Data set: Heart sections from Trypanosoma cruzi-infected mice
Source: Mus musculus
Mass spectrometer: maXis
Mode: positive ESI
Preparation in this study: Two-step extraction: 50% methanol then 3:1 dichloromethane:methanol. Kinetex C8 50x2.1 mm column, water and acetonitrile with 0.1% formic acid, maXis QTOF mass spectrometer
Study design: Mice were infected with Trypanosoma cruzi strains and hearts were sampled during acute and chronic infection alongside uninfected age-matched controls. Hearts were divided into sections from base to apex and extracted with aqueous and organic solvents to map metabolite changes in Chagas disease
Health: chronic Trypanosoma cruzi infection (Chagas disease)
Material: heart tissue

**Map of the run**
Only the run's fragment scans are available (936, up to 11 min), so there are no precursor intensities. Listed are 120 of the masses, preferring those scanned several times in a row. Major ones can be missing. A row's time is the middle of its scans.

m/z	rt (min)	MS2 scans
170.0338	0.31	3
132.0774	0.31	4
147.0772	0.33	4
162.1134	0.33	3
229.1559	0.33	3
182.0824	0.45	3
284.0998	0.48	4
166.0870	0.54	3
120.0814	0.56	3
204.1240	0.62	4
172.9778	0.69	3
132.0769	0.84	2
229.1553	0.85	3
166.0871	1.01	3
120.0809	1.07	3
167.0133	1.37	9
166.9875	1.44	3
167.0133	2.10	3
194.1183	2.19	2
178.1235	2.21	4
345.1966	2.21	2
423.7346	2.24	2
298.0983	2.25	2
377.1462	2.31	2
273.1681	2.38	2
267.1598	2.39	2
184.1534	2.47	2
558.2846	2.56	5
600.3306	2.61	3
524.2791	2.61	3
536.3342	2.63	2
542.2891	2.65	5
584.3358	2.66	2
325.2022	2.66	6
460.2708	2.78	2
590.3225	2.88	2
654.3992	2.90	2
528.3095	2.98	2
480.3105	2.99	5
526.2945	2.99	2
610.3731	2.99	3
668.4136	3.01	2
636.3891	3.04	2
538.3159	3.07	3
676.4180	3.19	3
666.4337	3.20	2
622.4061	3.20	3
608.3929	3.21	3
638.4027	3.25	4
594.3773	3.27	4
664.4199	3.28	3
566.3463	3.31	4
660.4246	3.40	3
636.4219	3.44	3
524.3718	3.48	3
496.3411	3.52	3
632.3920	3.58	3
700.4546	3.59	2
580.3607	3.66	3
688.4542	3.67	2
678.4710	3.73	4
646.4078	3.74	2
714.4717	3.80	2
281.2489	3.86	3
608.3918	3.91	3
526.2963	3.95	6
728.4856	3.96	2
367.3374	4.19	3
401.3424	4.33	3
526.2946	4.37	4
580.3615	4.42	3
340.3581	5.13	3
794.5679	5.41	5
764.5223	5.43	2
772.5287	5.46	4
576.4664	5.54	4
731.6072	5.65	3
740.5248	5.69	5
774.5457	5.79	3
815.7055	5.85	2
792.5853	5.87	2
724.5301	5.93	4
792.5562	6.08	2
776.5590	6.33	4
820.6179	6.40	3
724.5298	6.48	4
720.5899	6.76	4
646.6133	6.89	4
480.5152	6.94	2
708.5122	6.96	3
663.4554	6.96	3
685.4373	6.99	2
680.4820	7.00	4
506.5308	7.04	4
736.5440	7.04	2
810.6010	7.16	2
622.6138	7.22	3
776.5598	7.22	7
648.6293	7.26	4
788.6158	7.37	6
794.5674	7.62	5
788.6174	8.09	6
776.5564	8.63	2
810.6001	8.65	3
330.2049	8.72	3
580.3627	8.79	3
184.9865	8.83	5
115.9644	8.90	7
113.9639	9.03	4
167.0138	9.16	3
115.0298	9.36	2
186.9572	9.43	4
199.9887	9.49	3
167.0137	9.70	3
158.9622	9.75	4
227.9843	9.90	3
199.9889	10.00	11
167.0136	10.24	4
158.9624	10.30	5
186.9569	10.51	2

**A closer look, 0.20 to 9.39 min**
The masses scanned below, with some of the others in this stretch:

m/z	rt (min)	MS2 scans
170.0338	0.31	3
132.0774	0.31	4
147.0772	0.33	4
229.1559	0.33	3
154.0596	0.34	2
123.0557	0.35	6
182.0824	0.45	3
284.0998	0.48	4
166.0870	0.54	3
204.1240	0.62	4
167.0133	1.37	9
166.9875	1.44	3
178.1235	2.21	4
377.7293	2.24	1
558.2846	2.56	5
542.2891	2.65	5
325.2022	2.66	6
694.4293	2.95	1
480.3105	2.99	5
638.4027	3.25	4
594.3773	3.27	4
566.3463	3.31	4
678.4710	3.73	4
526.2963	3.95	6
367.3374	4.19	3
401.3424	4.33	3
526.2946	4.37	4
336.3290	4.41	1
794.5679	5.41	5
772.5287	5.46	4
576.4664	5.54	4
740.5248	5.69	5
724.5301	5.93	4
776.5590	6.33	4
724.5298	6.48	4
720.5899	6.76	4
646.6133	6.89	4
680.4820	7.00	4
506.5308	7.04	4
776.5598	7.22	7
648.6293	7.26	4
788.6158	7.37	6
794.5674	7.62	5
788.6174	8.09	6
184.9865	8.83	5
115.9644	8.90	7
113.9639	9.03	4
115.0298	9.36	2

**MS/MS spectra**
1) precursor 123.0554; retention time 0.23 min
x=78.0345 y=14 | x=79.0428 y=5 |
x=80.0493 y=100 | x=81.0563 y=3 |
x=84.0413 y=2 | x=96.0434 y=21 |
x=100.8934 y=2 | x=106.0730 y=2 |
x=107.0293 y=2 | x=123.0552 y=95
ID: [M+H]+ of C6H6N2O, probably Nicotinamide, NC(=O)c1cccnc1.
Structure candidates for C6H6N2O [M+H]+, most likely first:
Nicotinamide, NC(=O)c1cccnc1 (0.90)
something else (0.10)
Annotated peaks:
123.0552 = C6H7N2O+ (precursor)
96.0434 = C5H6NO+ loss of HCN
80.0493 = C5H6N+ loss of HNCO
78.0345 = C5H4N+ loss of CH3NO

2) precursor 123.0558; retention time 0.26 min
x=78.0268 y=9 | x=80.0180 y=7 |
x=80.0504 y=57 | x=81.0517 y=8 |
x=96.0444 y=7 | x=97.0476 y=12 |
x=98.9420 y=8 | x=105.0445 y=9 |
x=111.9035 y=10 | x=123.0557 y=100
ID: [M+H]+ of C6H6N2O, probably Nicotinamide, NC(=O)c1cccnc1. A better scan would help confirm this.
Structure candidates for C6H6N2O [M+H]+, most likely first:
Nicotinamide, NC(=O)c1cccnc1 (0.83)
something else (0.17)
Annotated peaks:
123.0557 = C6H7N2O+ (precursor)
105.0445 = C6H5N2+ loss of H2O
96.0444 = C5H6NO+ loss of HCN
80.0504 = C5H6N+ loss of HNCO

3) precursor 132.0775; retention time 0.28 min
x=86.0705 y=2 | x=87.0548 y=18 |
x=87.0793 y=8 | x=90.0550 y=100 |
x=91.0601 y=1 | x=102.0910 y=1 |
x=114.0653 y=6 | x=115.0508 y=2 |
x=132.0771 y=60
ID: [M+H]+ of C4H9N3O2, probably Creatine, CN(CC(=O)O)C(=N)N. A better scan would help confirm this.
Structure candidates for C4H9N3O2 [M+H]+, most likely first:
Creatine, CN(CC(=O)O)C(=N)N (0.75)
something else (0.25)
Annotated peaks:
132.0771 = C4H10N3O2+ (precursor)
114.0653 = C4H8N3O+ loss of H2O
90.0550 = C3H8NO2+ loss of CH2N2
87.0548 = C3H7N2O+ loss of CH3NO

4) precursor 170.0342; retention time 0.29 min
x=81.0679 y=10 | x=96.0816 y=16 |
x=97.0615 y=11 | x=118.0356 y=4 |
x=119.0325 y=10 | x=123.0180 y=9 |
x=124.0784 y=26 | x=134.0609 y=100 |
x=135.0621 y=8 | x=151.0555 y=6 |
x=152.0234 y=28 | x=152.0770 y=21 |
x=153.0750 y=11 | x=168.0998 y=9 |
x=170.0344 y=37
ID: Appears at about the same time as scan 3, and together they fit one molecule, C4H9N3O2, as [M+H]+ there and [M+K]+ here. Going by this scan only: Mass differences fit H2O to 152.0234. No formula scored well. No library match.

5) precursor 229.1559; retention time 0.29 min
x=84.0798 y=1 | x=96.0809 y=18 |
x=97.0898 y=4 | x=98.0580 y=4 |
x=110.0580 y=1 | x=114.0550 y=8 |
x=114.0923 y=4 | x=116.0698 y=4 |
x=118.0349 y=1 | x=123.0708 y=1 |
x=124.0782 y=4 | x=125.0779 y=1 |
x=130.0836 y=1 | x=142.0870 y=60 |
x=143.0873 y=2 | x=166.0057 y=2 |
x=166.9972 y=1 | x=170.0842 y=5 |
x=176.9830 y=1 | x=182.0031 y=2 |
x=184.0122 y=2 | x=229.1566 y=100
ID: [M]+ of C11H21N2O3; best candidate, uncertain: Tmap, CC(C(=O)N1CCCC1C(=O)[O-])[N+](C)(C)C.
Structure candidates, most likely first:
Tmap, CC(C(=O)N1CCCC1C(=O)[O-])[N+](C)(C)C as [M]+ (0.68)
C[N+](C)(C)CCC(=O)N1CCCC1C(=O)O as [M]+ (in silico) (0.03)
something else (0.29)
Annotated peaks:
229.1566 = C11H21N2O3+ (precursor)
142.0870 = C7H12NO2+ loss of C4H9NO
116.0698 = C5H10NO2+ loss of C6H11NO
114.0923 = C6H12NO+ loss of C5H9NO2
114.0550 = C5H8NO2+ loss of C6H13NO
96.0809 = C6H10N+ loss of C5H11NO3

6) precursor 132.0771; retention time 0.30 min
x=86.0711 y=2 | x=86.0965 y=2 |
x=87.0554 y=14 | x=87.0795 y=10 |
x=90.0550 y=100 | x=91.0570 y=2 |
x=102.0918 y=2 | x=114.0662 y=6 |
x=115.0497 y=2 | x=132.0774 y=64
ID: [M+H]+ of C4H9N3O2, probably Creatine, CN(CC(=O)O)C(=N)N.
Structure candidates for C4H9N3O2 [M+H]+, most likely first:
Creatine, CN(CC(=O)O)C(=N)N (0.86)
something else (0.14)
Annotated peaks:
132.0774 = C4H10N3O2+ (precursor)
114.0662 = C4H8N3O+ loss of H2O
90.0550 = C3H8NO2+ loss of CH2N2
87.0554 = C3H7N2O+ loss of CH3NO

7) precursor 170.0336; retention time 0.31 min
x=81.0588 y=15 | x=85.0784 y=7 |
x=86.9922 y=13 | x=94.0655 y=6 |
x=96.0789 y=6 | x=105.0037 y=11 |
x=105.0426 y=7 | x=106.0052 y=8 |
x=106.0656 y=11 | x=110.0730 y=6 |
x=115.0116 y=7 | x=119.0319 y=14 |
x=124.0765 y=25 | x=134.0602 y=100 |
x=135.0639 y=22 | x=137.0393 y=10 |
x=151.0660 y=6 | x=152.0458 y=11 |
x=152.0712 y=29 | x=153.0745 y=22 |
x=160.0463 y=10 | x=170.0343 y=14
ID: Comes out with scan 3, and together they fit one molecule, C4H9N3O2, as [M+H]+ there and [M+K]+ here. Without that clue: No formula scored well. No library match.

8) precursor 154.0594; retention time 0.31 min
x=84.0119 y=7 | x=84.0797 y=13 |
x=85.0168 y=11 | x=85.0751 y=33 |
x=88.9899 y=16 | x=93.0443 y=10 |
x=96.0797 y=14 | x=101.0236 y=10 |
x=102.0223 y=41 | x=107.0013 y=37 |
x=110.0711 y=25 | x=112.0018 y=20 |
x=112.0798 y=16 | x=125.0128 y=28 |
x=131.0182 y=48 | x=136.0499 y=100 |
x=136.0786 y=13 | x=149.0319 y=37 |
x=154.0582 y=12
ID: Appears at about the same time as scan 3, and together they fit one molecule, C4H9N3O2, as [M+H]+ there and [M+Na]+ here. The ion is then C4H9N3NaO2+.

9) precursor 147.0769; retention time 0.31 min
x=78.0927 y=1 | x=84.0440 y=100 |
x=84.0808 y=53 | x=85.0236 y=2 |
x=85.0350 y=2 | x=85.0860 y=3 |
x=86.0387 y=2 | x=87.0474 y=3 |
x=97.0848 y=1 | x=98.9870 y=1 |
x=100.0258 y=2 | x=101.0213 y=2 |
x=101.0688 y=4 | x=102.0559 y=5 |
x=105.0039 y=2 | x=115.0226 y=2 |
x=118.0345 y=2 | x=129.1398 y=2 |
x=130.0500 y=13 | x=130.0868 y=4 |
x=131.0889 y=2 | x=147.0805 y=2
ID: [M+H]+ of C5H10N2O3, probably Glutamine, NC(=O)CCC(N)C(=O)O. Class: Carboxylic acids and derivatives.
Structure candidates for C5H10N2O3 [M+H]+, most likely first:
Glutamine, NC(=O)CCC(N)C(=O)O (0.87)
something else (0.13)
Annotated peaks:
130.0500 = C5H8NO3+ loss of NH3
102.0559 = C4H8NO2+ loss of CH3NO
84.0440 = C4H6NO+ loss of CH5NO2

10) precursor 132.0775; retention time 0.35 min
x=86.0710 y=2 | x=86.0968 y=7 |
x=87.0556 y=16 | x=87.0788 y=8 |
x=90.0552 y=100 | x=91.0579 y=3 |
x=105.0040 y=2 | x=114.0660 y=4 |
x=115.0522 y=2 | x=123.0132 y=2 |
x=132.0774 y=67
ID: [M+H]+ of C4H9N3O2; best candidate, uncertain: Creatine, CN(CC(=O)O)C(=N)N. A better scan would help confirm this.
Structure candidates for C4H9N3O2 [M+H]+, most likely first:
Creatine, CN(CC(=O)O)C(=N)N (0.66)
something else (0.34)
Annotated peaks:
132.0774 = C4H10N3O2+ (precursor)
90.0552 = C3H8NO2+ loss of CH2N2
87.0556 = C3H7N2O+ loss of CH3NO

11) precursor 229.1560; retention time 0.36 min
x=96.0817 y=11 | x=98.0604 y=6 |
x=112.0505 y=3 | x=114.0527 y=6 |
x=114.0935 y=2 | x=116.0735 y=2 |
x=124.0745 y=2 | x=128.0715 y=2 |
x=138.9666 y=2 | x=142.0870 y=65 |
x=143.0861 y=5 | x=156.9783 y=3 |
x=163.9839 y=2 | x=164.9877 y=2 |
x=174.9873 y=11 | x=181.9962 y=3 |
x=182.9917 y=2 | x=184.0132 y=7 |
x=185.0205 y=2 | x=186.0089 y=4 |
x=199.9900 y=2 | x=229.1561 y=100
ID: Ion formula probably C11H21N2O3+. A better scan would help confirm this.
Annotated peaks:
229.1561 = C11H21N2O3+ (precursor)
142.0870 = C7H12NO2+ loss of C4H9NO
98.0604 = C5H8NO+ loss of C6H13NO2
96.0817 = C6H10N+ loss of C5H11NO3

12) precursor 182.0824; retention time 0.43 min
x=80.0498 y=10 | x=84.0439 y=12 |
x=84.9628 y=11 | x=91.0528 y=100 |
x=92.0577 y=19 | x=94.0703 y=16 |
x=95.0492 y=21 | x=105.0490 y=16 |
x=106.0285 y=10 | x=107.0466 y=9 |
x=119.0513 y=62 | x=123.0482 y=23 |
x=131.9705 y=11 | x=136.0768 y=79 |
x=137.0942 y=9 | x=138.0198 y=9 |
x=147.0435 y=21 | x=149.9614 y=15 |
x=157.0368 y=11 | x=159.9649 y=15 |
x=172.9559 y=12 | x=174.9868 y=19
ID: The ion is C9H12NO3+. A better scan would help confirm this.

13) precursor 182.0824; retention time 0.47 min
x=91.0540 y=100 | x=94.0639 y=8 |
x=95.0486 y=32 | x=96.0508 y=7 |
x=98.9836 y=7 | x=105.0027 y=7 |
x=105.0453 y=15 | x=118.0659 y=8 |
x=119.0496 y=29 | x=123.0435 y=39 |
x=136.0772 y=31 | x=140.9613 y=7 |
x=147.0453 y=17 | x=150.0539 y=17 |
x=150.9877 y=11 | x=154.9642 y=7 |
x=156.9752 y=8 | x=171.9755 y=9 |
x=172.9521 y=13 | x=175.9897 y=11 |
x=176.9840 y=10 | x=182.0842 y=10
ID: [M+H]+ of C9H11NO3, probably Tyrosine, NC(Cc1ccc(O)cc1)C(=O)O.
Structure candidates for C9H11NO3 [M+H]+, most likely first:
Tyrosine, NC(Cc1ccc(O)cc1)C(=O)O (0.84)
something else (0.16)
Annotated peaks:
150.0539 = C8H8NO2+ loss of CH4O
147.0453 = C9H7O2+ loss of H2O + NH3
123.0435 = C7H7O2+ loss of C2H5NO
119.0496 = C8H7O+ loss of CH5NO2
118.0659 = C8H8N+ loss of CH2O2 + H2O
95.0486 = C6H7O+ (*c1ccc(O)cc1)
94.0639 = C6H8N+ loss of C3H4O3
91.0540 = C7H7+ benzyl/tropylium

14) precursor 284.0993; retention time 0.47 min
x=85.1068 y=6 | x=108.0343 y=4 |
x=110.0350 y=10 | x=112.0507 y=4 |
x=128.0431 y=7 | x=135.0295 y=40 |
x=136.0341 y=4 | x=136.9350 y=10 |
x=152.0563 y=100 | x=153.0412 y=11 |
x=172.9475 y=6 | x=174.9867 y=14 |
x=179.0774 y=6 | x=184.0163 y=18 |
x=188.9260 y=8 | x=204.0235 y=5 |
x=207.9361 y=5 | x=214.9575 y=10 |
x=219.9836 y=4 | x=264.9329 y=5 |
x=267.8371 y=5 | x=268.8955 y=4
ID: Ion C10H14N5O5+, likely [M+H]+ of C10H13N5O5; structure open. Class: Purine nucleosides.
Structure candidates for C10H13N5O5 [M+H]+, most likely first:
Guanosine, Nc1nc2c(ncn2C2OC(CO)C(O)C2O)c(=O)[nH]1 (0.10)
Crotonoside, Nc1nc(O)nc2c1ncn2C1OC(CO)C(O)C1O (0.03)
7-beta-Ribofuranosylguanine, Nc1nc2ncn(C3OC(CO)C(O)C3O)c2c(=O)[nH]1 (0.03)
something else (0.84)
Annotated peaks:
179.0774 = C4H11N4O4+ loss of C6H3NO
153.0412 = C5H5N4O2+ loss of C5H9NO3
152.0563 = C5H6N5O+ loss of C5H8O4
112.0507 = C4H6N3O+ loss of C6H8N2O4
110.0350 = C4H4N3O+ loss of C6H10N2O4

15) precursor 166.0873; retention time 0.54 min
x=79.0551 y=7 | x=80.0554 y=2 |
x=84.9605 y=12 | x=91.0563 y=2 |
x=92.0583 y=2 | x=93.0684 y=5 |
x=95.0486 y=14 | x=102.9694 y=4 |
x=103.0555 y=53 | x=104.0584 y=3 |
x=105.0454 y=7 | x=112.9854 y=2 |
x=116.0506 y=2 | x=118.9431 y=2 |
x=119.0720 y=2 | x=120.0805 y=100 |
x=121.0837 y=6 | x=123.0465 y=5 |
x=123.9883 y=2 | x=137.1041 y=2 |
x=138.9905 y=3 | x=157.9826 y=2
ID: Ion formula probably C9H12NO2+. A better scan would help confirm this.
Structure candidates for C9H11NO2 [M+H]+, most likely first:
Phenylalanine, NC(Cc1ccccc1)C(=O)O (0.49)
something else (0.51)
Annotated peaks:
120.0805 = C8H10N+ loss of CH2O2
103.0555 = C8H7+ loss of CH5NO2
95.0486 = C6H7O+ loss of C3H5NO
79.0551 = C6H7+ loss of C3H5NO2

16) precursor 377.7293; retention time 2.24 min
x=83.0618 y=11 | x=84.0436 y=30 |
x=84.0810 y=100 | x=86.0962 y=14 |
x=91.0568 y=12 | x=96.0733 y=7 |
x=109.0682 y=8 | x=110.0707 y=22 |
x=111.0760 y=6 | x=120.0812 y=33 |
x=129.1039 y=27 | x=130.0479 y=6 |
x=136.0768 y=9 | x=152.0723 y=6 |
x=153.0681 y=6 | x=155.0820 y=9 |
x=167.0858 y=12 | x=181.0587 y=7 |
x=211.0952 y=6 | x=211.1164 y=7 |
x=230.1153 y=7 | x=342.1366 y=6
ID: Low-mass fragments fit 136.0768 C8H10NO+, 120.0812 C8H10N+, 86.0962 C5H12N+, 84.0810 C5H10N+, 83.0618 C4H7N2+. Commonly read as 120.0812 (phenylalanine immonium), 84.0810 (lysine or pipecolate immonium), though other structures fit. No formula scored well. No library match.

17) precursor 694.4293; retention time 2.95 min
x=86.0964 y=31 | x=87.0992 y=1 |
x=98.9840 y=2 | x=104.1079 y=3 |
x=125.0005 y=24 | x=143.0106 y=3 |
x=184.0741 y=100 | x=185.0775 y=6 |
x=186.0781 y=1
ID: Low-mass fragments fit 86.0964 C5H12N+. Candidate ion formulas, none certain: C39H61NNaO8+, score 0.10. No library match.

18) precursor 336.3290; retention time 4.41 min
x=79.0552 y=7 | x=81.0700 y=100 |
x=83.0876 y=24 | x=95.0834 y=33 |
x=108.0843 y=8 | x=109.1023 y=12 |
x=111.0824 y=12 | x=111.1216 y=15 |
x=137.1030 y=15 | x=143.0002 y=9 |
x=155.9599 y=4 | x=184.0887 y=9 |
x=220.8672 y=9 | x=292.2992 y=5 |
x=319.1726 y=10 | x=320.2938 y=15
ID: The ion is C22H42NO+. A better scan would help confirm this.
Annotated peaks:
320.2938 = C21H38NO+ loss of CH4
292.2992 = C20H38N+ loss of C2H4O
109.1023 = C8H13+
81.0700 = C6H9+
79.0552 = C6H7+

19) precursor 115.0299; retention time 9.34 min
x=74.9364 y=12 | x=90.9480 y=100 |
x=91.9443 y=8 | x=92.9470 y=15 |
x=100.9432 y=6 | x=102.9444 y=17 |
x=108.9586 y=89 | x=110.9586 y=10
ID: Likely inorganic or metal-containing ion.

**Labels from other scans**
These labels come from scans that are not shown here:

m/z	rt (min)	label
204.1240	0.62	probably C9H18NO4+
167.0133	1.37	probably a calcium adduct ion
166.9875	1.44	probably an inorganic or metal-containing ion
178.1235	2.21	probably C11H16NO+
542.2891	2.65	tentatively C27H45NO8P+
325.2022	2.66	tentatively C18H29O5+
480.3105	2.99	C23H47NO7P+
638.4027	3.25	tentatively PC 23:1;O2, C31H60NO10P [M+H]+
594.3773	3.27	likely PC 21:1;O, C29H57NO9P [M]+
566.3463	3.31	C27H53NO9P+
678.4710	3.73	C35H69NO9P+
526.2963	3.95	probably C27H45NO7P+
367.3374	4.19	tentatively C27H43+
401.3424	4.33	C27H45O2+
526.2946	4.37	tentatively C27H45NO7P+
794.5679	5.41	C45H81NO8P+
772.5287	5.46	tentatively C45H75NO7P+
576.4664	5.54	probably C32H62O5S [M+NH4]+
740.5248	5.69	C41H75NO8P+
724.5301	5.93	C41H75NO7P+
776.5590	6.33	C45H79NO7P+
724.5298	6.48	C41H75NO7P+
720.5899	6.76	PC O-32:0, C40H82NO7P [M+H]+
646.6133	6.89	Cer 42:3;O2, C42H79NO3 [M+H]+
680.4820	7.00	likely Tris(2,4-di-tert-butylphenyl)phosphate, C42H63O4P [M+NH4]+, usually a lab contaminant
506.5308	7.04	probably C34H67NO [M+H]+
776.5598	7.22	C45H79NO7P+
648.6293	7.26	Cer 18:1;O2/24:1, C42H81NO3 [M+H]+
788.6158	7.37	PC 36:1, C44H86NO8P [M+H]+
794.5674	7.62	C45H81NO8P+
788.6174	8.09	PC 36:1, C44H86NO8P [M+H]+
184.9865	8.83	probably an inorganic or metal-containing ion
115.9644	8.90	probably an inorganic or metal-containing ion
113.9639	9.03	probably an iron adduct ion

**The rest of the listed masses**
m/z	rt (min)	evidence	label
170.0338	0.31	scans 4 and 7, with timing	probably [M+K]+ of the molecule that gives 132.0774 (likely Creatine)
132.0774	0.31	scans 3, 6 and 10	likely Creatine, C4H9N3O2 [M+H]+
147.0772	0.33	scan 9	likely Glutamine, C5H10N2O3 [M+H]+
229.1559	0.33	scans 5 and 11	tentatively Tmap, C11H21N2O3 [M]+
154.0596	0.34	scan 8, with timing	probably [M+Na]+ of the molecule that gives 132.0774 (likely Creatine)
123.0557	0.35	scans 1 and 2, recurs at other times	likely Nicotinamide, C6H6N2O [M+H]+ (perhaps background, or a peak's tail)
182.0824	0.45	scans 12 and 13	likely Tyrosine, C9H11NO3 [M+H]+
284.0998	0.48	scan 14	probably C10H13N5O5 [M+H]+
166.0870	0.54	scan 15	tentatively C9H12NO2+
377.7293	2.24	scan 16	unassigned
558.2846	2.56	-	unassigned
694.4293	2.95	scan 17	unassigned
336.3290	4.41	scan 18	probably C22H42NO+
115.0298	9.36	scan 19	probably an inorganic or metal-containing ion

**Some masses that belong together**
- At 0.31 min, 3 masses probably come from one molecule, likely Creatine (C4H9N3O2): 132.0774 [M+H]+, 154.0596 [M+Na]+ and 170.0338 [M+K]+.